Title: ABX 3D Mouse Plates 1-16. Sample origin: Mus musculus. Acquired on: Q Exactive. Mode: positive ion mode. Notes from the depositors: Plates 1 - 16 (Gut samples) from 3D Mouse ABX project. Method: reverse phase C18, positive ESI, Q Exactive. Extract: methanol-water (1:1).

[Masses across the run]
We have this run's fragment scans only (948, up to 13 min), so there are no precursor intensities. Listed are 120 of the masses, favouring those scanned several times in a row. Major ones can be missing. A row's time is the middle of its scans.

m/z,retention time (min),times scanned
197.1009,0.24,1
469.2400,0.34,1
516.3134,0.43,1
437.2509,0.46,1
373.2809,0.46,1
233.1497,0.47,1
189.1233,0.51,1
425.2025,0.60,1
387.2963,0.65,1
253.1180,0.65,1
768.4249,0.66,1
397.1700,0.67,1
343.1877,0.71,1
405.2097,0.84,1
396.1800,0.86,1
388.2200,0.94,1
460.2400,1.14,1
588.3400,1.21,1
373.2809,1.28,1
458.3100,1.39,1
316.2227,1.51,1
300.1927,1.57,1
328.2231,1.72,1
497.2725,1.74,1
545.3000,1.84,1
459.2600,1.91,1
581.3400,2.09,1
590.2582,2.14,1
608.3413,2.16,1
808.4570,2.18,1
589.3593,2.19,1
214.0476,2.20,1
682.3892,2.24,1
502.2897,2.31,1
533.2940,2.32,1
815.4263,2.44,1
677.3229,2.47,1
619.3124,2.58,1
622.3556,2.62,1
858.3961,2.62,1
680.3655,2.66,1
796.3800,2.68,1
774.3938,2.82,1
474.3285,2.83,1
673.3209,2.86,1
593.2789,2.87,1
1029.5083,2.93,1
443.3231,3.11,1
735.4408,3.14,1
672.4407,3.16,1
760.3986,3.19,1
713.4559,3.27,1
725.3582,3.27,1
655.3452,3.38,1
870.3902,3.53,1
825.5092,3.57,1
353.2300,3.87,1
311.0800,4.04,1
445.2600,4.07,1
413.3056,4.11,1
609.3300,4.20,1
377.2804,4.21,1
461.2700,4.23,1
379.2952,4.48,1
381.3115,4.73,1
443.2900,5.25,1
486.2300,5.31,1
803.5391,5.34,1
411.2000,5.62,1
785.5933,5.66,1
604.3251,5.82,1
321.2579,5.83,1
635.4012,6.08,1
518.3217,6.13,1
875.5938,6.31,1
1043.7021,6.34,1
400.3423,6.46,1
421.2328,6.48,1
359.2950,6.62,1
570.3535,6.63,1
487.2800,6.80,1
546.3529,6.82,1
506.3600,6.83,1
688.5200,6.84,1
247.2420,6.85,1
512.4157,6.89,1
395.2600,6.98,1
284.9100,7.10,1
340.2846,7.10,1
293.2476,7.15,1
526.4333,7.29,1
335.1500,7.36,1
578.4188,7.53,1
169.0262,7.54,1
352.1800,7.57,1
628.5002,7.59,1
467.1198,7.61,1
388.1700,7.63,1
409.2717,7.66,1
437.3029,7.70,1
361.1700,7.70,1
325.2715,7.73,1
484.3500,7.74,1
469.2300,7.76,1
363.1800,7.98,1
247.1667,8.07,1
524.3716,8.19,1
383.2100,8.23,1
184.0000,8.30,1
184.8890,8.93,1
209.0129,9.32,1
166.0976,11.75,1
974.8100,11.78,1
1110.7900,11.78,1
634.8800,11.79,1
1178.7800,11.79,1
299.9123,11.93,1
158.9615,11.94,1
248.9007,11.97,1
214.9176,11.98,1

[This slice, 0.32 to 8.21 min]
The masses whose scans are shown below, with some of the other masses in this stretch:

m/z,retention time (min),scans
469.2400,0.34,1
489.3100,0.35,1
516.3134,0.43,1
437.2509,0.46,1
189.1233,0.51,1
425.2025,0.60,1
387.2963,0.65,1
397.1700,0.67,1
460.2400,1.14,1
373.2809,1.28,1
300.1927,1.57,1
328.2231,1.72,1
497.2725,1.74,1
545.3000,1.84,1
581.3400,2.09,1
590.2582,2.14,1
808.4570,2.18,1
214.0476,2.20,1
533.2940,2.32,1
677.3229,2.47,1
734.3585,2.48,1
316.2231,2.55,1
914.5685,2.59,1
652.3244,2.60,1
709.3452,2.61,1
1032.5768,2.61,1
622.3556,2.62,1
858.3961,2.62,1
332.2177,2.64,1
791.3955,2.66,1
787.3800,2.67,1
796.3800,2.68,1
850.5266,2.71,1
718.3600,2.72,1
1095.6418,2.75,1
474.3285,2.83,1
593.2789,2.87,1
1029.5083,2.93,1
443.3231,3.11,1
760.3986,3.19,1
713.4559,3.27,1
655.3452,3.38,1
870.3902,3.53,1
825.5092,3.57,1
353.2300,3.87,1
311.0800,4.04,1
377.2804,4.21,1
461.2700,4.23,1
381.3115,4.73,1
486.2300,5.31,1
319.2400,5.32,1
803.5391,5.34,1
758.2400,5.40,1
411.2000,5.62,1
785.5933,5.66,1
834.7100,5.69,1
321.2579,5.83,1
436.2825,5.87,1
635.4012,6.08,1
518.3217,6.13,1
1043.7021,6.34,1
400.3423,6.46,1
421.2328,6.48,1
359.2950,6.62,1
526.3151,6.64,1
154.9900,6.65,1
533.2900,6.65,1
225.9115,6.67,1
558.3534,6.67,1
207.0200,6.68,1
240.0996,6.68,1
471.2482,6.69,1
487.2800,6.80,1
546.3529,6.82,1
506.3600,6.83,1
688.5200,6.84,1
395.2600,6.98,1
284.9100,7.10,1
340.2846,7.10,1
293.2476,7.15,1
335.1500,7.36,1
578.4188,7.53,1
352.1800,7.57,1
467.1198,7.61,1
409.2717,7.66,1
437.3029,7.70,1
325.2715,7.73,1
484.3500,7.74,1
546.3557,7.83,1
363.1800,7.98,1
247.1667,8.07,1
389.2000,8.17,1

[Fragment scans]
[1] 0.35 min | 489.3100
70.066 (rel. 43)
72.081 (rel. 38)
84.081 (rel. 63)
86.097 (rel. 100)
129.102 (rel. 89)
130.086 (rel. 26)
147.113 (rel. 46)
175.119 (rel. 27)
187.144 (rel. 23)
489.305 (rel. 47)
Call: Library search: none. Formula candidates: C23H45N4O5S+, score 0.21. Low-mass fragments fit 147.113 C6H15N2O2+, 130.086 C6H12NO2+, 129.102 C6H13N2O+, 86.097 C5H12N+, 84.081 C5H10N+, 72.081 C4H10N+, 70.066 C4H8N+. Often a marker: 86.097 (leucine or isoleucine immonium), 84.081 (lysine or pipecolate immonium), 70.066 (proline immonium); isomers are possible.

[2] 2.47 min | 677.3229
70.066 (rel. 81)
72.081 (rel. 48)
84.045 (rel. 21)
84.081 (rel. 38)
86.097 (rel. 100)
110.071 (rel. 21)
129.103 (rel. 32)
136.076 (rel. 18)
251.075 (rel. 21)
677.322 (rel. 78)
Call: Ion formula probably C28H46N8NaO10+. Another ion of the same compound would help confirm this. Confidence 0.72.
Assigned peaks: 70.066: C4H8N+; 72.081: C4H10N+; 84.045: C4H6NO+; 84.081: C5H10N+; 86.097: C5H12N+; 110.071: C5H8N3+; 129.103: C6H13N2O+; 136.076: C8H10NO+; 677.322: C28H46N8NaO10+ precursor

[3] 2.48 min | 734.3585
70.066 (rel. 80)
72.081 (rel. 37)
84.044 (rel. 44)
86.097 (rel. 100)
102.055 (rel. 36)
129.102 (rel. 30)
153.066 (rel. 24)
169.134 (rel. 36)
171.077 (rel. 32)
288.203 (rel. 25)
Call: C30H52N7O14+; most likely C30H51N7O14 as [M+H]+. No structure assigned. Confidence 0.75.
Assigned peaks: 70.066: C4H8N+; 72.081: C4H10N+; 84.044: C4H6NO+; 86.097: C5H12N+; 102.055: C4H8NO2+; 129.102: C6H13N2O+; 153.066: C7H9N2O2+; 169.134: C9H17N2O+; 171.077: C7H11N2O3+; 288.203: C12H26N5O3+

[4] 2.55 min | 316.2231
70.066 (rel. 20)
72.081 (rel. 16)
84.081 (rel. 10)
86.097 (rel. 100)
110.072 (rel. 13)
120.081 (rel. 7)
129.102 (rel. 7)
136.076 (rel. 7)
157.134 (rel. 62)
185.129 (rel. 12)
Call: Tentatively Ala-Leu-Ile, CCC(C)C(NC(=O)C(CC(C)C)NC(=O)C(C)N)C(=O)O or a related isomer (C15H29N3O4, [M+H]+). Confidence 0.51.
Assigned peaks: 70.066: C4H8N+; 72.081: C4H10N+; 84.081: C5H10N+; 86.097: C5H12N+; 110.072: C5H8N3+; 120.081: C8H10N+; 129.102: C6H13N2O+; 136.076: C8H10NO+; 157.134: C8H17N2O+; 185.129: C9H17N2O2+

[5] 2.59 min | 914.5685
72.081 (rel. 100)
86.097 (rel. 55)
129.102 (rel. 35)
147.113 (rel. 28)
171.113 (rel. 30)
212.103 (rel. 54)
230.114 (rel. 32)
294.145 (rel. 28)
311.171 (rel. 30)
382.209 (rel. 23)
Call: Ion formula probably C41H76N11O12+. Confidence 0.69.
Assigned peaks: 72.081: C4H10N+; 86.097: C5H12N+; 129.102: C6H13N2O+; 147.113: C6H15N2O2+; 171.113: C8H15N2O2+; 212.103: C9H14N3O3+

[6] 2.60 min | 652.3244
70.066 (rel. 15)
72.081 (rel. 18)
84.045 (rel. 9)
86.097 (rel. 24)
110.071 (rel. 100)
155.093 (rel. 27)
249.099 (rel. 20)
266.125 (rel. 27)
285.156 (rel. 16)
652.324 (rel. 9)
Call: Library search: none. No confident formula. Low-mass fragments fit 155.093 C6H11N4O+, 110.071 C5H8N3+, 86.097 C5H12N+, 84.045 C4H6NO+, 72.081 C4H10N+, 70.066 C4H8N+. Often a marker: 110.071 (histidine immonium), 86.097 (leucine or isoleucine immonium); isomers are possible.

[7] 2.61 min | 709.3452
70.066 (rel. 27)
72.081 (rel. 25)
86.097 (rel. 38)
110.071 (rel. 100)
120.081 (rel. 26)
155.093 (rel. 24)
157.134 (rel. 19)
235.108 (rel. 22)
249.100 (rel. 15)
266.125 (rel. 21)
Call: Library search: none. No confident formula. Low-mass fragments fit 157.134 C8H17N2O+, 155.093 C6H11N4O+, 120.081 C8H10N+, 110.071 C5H8N3+, 86.097 C5H12N+, 72.081 C4H10N+, 70.066 C4H8N+. Often a marker: 120.081 (phenylalanine immonium), 110.071 (histidine immonium), 86.097 (leucine or isoleucine immonium); isomers are possible.

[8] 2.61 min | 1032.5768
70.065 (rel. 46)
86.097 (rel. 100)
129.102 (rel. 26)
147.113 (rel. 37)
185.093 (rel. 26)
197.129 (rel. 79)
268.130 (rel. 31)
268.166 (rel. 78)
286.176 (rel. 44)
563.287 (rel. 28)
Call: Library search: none. No confident formula. Low-mass fragments fit 147.113 C6H15N2O2+, 129.102 C6H13N2O+, 86.097 C5H12N+, 70.065 C4H8N+. Often a marker: 86.097 (leucine or isoleucine immonium), 70.065 (proline immonium); isomers are possible.

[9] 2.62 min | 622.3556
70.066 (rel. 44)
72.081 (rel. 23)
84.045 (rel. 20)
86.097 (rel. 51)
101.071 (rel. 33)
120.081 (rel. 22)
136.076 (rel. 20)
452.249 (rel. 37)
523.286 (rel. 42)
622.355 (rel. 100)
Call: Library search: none. Formula candidates: C28H52N3O12+, score 0.24. Low-mass fragments fit 136.076 C8H10NO+, 120.081 C8H10N+, 101.071 C4H9N2O+, 86.097 C5H12N+, 84.045 C4H6NO+, 72.081 C4H10N+, 70.066 C4H8N+. Often a marker: 136.076 (tyrosine immonium), 120.081 (phenylalanine immonium), 86.097 (leucine or isoleucine immonium); isomers are possible.

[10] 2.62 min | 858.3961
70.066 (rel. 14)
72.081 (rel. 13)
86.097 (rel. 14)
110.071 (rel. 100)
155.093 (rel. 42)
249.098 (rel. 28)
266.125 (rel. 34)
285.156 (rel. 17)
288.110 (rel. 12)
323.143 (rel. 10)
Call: Ion formula probably C35H60N11O10S2+. Confidence 0.70.
Assigned peaks: 70.066: C4H8N+; 72.081: C4H10N+; 86.097: C5H12N+; 110.071: C5H8N3+; 155.093: C6H11N4O+

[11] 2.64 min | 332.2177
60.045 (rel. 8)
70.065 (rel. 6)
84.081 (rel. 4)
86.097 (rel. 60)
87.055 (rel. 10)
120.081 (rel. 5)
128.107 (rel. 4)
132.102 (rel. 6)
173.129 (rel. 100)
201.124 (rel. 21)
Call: C15H30N3O5+; most likely C15H29N3O5 as [M+H]+. No structure assigned. Confidence 0.98. Likely class: Carboxylic acids and derivatives.
Assigned peaks: 60.045: C2H6NO+; 70.065: C4H8N+; 84.081: C5H10N+; 86.097: C5H12N+; 87.055: C3H7N2O+; 120.081: C8H10N+; 132.102: C6H14NO2+; 173.129: C8H17N2O2+; 201.124: C9H17N2O3+
Possible structures for C15H29N3O5 [M+H]+ (probability): Ser-Ile-Ile, CCC(C)C(NC(=O)C(NC(=O)C(N)CO)C(C)CC)C(=O)O: 0.16; Ser-Ile-Leu, CCC(C)C(NC(=O)C(N)CO)C(=O)NC(CC(C)C)C(=O)O: 0.10; Ser-Leu-Leu, CC(C)CC(NC(=O)C(CC(C)C)NC(=O)C(N)CO)C(=O)O: 0.04; Ser-Leu-Ile, CCC(C)C(NC(=O)C(CC(C)C)NC(=O)C(N)CO)C(=O)O: 0.04; none of these: 0.66

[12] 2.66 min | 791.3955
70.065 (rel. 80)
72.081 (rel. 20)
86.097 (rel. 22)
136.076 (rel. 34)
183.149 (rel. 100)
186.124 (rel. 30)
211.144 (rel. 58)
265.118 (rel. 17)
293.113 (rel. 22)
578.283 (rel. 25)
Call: C36H55N8O12+; most likely C36H54N8O12 as [M+H]+. No structure assigned. Confidence 0.81.
Assigned peaks: 70.065: C4H8N+; 72.081: C4H10N+; 86.097: C5H12N+; 136.076: C8H10NO+; 183.149: C10H19N2O+; 186.124: C8H16N3O2+; 211.144: C11H19N2O2+; 265.118: C13H17N2O4+; 293.113: C14H17N2O5+; 578.283: C27H40N5O9+

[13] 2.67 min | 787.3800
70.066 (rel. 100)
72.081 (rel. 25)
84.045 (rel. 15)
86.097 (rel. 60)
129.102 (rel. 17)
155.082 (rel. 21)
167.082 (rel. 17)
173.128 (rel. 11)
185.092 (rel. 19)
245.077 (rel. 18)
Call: Ion formula probably C33H55N8O14+. Confidence 0.76. Likely class: Polypeptides.
Assigned peaks: 70.066: C4H8N+; 72.081: C4H10N+; 84.045: C4H6NO+; 86.097: C5H12N+; 129.102: C6H13N2O+; 155.082: C7H11N2O2+; 167.082: C8H11N2O2+; 173.128: C8H17N2O2+; 185.092: C8H13N2O3+; 245.077: C9H13N2O6+

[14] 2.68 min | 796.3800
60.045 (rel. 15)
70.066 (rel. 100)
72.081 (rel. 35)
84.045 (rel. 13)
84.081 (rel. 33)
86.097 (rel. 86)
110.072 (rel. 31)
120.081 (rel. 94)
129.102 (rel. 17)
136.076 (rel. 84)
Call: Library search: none. No confident formula. Low-mass fragments fit 136.076 C8H10NO+, 129.102 C6H13N2O+, 120.081 C8H10N+, 86.097 C5H12N+, 84.081 C5H10N+, 84.045 C4H6NO+, 72.081 C4H10N+, 70.066 C4H8N+, 60.045 C2H6NO+. Often a marker: 136.076 (tyrosine immonium), 120.081 (phenylalanine immonium), 86.097 (leucine or isoleucine immonium); isomers are possible.

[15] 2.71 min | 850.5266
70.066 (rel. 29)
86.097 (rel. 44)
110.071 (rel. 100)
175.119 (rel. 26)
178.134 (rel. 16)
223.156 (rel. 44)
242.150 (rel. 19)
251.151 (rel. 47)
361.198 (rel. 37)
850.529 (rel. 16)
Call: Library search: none. No confident formula. Low-mass fragments fit 110.071 C5H8N3+, 86.097 C5H12N+, 70.066 C4H8N+. Often a marker: 110.071 (histidine immonium), 86.097 (leucine or isoleucine immonium), 70.066 (proline immonium); isomers are possible.

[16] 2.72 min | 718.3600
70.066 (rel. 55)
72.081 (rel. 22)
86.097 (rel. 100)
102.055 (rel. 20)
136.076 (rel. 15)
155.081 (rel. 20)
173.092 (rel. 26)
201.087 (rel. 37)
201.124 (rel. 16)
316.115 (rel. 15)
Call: Ion formula probably C30H52N7O13+. This spectrum alone may not be enough to confirm it. Confidence 0.58.
Assigned peaks: 70.066: C4H8N+; 72.081: C4H10N+; 86.097: C5H12N+; 102.055: C4H8NO2+; 136.076: C8H10NO+; 155.081: C7H11N2O2+; 173.092: C7H13N2O3+; 201.087: C8H13N2O4+; 201.124: C9H17N2O3+

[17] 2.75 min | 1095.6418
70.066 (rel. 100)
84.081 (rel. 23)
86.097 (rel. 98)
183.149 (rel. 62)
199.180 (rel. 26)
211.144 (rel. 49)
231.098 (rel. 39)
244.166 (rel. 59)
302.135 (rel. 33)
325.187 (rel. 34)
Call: C50H87N12O15+; most likely C50H86N12O15 as [M+H]+. No structure assigned. Confidence 0.89. Likely class: Polypeptides.
Assigned peaks: 70.066: C4H8N+; 84.081: C5H10N+; 86.097: C5H12N+; 183.149: C10H19N2O+; 199.180: C11H23N2O+; 211.144: C11H19N2O2+; 231.098: C9H15N2O5+; 244.166: C11H22N3O3+; 302.135: C12H20N3O6+
Possible structures for C50H86N12O15 [M+H]+ (probability): CC(C)CC(N)C(=O)NC(CC(C)C)C(=O)NC(C(=O)NC(CCC(=O)O)C(=O)NC(C)C(=O)N1CCCC1C(=O)NC(CC(C)C)C(=O)NC(CC(N)=O)C(=O)N1CCCC1C(=O)NC(CCCCN)C(=O)O)C(C)O: 0.18; none of these: 0.82

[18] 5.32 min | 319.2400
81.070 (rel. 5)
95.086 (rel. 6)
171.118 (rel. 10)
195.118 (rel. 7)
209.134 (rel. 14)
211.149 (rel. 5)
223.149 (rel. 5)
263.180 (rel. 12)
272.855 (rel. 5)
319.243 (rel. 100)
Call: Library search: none. No confident formula. Low-mass fragments fit 95.086 C7H11+, 81.070 C6H9+.

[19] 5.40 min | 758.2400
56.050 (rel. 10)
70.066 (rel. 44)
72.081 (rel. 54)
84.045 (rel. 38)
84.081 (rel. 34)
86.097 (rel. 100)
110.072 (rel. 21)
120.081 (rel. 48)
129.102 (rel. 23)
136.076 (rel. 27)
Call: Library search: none. Formula candidates: C35H40N3O16+, score 0.32. Low-mass fragments fit 136.076 C8H10NO+, 129.102 C6H13N2O+, 120.081 C8H10N+, 110.072 C5H8N3+, 86.097 C5H12N+, 84.081 C5H10N+, 84.045 C4H6NO+, 72.081 C4H10N+, 70.066 C4H8N+, 56.050 C3H6N+. Often a marker: 136.076 (tyrosine immonium), 120.081 (phenylalanine immonium), 110.072 (histidine immonium); isomers are possible.

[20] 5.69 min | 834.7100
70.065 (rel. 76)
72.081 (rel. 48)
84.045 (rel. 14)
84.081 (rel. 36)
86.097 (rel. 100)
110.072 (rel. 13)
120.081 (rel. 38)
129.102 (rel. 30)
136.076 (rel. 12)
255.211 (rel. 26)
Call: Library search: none. No confident formula. Low-mass fragments fit 136.076 C8H10NO+, 129.102 C6H13N2O+, 120.081 C8H10N+, 110.072 C5H8N3+, 86.097 C5H12N+, 84.081 C5H10N+, 84.045 C4H6NO+, 72.081 C4H10N+, 70.065 C4H8N+. Often a marker: 120.081 (phenylalanine immonium), 86.097 (leucine or isoleucine immonium), 84.081 (lysine or pipecolate immonium); isomers are possible.

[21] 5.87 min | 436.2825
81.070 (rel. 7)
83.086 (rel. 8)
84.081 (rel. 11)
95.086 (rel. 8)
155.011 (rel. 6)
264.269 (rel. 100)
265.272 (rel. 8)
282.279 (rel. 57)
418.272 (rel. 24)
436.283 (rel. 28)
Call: A weak lead: LPE O-16:2, C21H42NO6P, [M+H]+. Confidence 0.70.
Assigned peaks: 81.070: C6H9+; 83.086: C6H11+; 84.081: C5H10N+; 95.086: C7H11+; 155.011: C3H8O5P+; 264.269: C18H34N+; 282.279: C18H36NO+; 418.272: C21H41NO5P+ (loss of H2O); 436.283: C21H43NO6P+ precursor

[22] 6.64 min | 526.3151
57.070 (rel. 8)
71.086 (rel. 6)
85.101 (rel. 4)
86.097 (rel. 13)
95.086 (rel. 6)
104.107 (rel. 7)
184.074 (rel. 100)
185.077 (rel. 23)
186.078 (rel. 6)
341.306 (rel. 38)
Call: A weak lead: LPS 18:0, C24H48NO9P, [M+H]+. Confidence 0.69.
Assigned peaks: 57.070: C4H9+; 71.086: C5H11+; 85.101: C6H13+; 86.097: C5H12N+; 95.086: C7H11+; 104.107: C5H14NO+; 184.074: C5H15NO4P+; 341.306: C21H41O3+

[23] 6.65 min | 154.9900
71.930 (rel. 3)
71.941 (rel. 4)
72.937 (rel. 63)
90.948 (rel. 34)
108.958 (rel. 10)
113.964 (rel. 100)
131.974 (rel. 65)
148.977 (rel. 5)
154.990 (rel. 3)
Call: Reads as inorganic or metal-containing ion. Confidence 0.80.

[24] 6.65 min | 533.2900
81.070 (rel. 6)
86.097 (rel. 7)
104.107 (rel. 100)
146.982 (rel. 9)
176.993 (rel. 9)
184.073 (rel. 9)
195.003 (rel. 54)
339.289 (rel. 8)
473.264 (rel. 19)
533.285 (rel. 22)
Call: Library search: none. No confident formula. Low-mass fragments fit 104.107 C5H14NO+, 86.097 C5H12N+, 81.070 C6H9+. Often a marker: 104.107 (choline); isomers are possible.

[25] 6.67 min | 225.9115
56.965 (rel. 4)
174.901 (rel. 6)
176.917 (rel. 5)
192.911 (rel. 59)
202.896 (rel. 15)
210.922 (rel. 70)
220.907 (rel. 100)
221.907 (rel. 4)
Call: Reads as inorganic or metal-containing ion. Confidence 0.80.

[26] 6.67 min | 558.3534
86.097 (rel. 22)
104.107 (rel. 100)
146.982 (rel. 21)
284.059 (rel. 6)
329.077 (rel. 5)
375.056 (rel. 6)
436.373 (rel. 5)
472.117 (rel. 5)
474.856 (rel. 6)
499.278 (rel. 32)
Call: A weak lead: LPC 19:1, C27H54NO7P, [M+Na]+. Confidence 0.94.
Assigned peaks: 86.097: C5H12N+; 104.107: C5H14NO+; 146.982: C2H5NaO4P+; 499.278: C24H45NaO7P+ (loss of C3H9N)

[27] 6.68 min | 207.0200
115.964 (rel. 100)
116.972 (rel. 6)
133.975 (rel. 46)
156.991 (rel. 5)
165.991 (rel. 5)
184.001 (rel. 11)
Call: Reads as inorganic or metal-containing ion. This scan alone may not settle the call. Confidence 0.78.

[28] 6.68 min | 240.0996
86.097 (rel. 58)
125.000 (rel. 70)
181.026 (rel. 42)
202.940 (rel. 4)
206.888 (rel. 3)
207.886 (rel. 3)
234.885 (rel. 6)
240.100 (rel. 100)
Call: Tentatively C[N+](C)(C)CCOP(=O)(O)OCCC=O or a related isomer (C8H19NO5P, [M]+). Confidence 0.50. Likely class: Organic phosphoric acids and derivatives.
Assigned peaks: 86.097: C5H12N+; 125.000: C2H6O4P+; 181.026: C5H10O5P+ (loss of C3H9N); 240.100: C8H19NO5P+ precursor

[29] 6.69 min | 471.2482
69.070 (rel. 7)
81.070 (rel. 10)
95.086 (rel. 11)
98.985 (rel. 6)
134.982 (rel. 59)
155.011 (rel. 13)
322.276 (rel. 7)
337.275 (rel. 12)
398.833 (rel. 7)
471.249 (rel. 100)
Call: Tentatively CCCCCC=CCC=CCCCCCCCC(=O)OCC(O)COP(=O)(O)OC or a related isomer (C22H41O7P, [M+Na]+). Confidence 0.52.
Assigned peaks: 69.070: C5H9+; 81.070: C6H9+; 95.086: C7H11+; 134.982: CH5NaO4P+; 337.275: C21H37O3+; 471.249: C22H41NaO7P+ precursor
Possible structures for C22H41O7P [M+Na]+ (probability): CCCCCC=CCC=CCCCCCCCC(=O)OCC(O)COP(=O)(O)OC: 0.50; CCCCCC=CCC=CCCCCCCCC(=O)OC(CO)COP(=O)(O)OC (in silico): 0.05; none of these: 0.45

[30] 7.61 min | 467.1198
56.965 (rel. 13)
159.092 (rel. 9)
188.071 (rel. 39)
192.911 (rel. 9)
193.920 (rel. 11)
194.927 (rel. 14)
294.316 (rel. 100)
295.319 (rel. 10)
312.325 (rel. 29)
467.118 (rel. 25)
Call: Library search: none. No confident formula. Low-mass fragments fit 159.092 C10H11N2+.

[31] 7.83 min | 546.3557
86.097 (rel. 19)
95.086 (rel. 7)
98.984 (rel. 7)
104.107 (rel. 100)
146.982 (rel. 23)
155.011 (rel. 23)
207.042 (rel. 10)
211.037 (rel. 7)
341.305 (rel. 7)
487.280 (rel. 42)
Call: C26H54NNaO7P+; most likely C26H54NO7P as [M+Na]+. No structure assigned. Confidence 0.80. Likely class: Glycerophospholipids. This scan alone may not settle the call.
Assigned peaks: 86.097: C5H12N+; 95.086: C7H11+; 104.107: C5H14NO+; 146.982: C2H5NaO4P+; 341.305: C21H41O3+; 487.280: C23H45NaO7P+ (loss of C3H9N)

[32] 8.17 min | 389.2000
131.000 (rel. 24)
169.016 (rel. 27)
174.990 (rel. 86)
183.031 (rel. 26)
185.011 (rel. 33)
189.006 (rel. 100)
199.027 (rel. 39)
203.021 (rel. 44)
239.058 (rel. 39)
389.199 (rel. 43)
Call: Reads as metal adduct ion. Confidence 0.86.

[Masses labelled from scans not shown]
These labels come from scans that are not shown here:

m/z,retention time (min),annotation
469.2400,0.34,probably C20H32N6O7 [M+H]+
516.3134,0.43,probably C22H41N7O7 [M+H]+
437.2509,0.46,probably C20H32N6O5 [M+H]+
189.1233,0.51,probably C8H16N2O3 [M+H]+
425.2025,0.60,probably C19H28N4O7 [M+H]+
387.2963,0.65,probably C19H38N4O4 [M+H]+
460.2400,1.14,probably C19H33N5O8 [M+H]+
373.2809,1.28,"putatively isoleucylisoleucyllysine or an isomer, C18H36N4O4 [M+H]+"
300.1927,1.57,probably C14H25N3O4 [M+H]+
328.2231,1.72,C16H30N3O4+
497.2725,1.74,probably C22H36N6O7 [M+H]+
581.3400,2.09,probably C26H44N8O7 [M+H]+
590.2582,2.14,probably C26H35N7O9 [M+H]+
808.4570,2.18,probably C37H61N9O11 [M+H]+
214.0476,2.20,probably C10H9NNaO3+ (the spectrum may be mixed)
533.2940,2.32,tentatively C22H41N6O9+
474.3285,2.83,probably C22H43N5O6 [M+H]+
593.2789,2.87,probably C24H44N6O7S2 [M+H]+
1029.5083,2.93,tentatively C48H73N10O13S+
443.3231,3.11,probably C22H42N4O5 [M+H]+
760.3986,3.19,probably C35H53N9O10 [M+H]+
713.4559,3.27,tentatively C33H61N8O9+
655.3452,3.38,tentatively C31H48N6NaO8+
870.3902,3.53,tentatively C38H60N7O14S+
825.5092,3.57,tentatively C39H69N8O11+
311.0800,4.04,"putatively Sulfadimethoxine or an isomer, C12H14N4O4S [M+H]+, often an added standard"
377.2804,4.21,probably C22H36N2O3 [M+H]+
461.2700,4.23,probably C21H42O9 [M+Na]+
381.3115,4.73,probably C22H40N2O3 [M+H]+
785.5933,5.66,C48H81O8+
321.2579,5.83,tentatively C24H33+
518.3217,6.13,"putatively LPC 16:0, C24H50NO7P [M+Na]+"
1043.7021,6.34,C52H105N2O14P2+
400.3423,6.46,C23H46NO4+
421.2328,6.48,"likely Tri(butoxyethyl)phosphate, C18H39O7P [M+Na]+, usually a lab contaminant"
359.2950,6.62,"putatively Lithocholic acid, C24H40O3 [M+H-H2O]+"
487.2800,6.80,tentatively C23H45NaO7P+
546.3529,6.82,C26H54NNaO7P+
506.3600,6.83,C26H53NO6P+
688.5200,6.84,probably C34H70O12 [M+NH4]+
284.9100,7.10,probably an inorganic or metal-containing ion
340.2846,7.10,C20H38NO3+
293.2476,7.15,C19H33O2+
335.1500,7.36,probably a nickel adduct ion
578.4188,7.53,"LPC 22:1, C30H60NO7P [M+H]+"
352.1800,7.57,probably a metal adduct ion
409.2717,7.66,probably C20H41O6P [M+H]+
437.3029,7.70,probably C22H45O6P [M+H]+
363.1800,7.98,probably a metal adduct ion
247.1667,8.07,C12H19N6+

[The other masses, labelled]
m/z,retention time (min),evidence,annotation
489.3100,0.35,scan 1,no label
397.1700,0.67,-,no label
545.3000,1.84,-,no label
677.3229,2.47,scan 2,tentatively C28H46N8NaO10+
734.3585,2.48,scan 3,probably C30H51N7O14 [M+H]+
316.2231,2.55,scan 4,"tentatively Ala-Leu-Ile or an isomer, C15H29N3O4 [M+H]+"
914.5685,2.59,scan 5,tentatively C41H76N11O12+
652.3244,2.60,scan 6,no label
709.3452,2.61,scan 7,no label
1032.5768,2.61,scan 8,no label
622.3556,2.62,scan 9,no label
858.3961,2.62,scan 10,tentatively C35H60N11O10S2+
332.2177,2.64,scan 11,probably C15H29N3O5 [M+H]+
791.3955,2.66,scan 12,probably C36H54N8O12 [M+H]+
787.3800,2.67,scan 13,tentatively C33H55N8O14+
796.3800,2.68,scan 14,no label
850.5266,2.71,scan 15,no label
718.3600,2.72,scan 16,tentatively C30H52N7O13+
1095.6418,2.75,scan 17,probably C50H86N12O15 [M+H]+
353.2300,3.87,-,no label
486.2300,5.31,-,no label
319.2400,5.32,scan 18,no label
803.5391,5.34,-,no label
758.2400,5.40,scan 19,no label
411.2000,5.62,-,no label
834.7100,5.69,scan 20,no label
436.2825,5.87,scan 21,"tentatively LPE O-16:2, C21H42NO6P [M+H]+"
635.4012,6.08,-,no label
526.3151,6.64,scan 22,"tentatively LPS 18:0, C24H48NO9P [M+H]+"
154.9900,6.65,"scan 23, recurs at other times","probably an inorganic or metal-containing ion (perhaps background, or a peak's tail)"
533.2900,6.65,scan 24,no label
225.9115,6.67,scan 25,probably an inorganic or metal-containing ion
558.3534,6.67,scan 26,"tentatively LPC 19:1, C27H54NO7P [M+Na]+"
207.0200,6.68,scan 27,probably an inorganic or metal-containing ion
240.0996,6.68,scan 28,"tentatively C[N+](C)(C)CCOP(=O)(O)OCCC=O or an isomer, C8H19NO5P [M]+"
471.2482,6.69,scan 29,"tentatively CCCCCC=CCC=CCCCCCCCC(=O)OCC(O)COP(=O)(O)OC or an isomer, C22H41O7P [M+Na]+"
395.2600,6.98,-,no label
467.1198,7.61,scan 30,no label
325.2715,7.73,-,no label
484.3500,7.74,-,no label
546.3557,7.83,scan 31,probably C26H54NO7P [M+Na]+
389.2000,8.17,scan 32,probably a metal adduct ion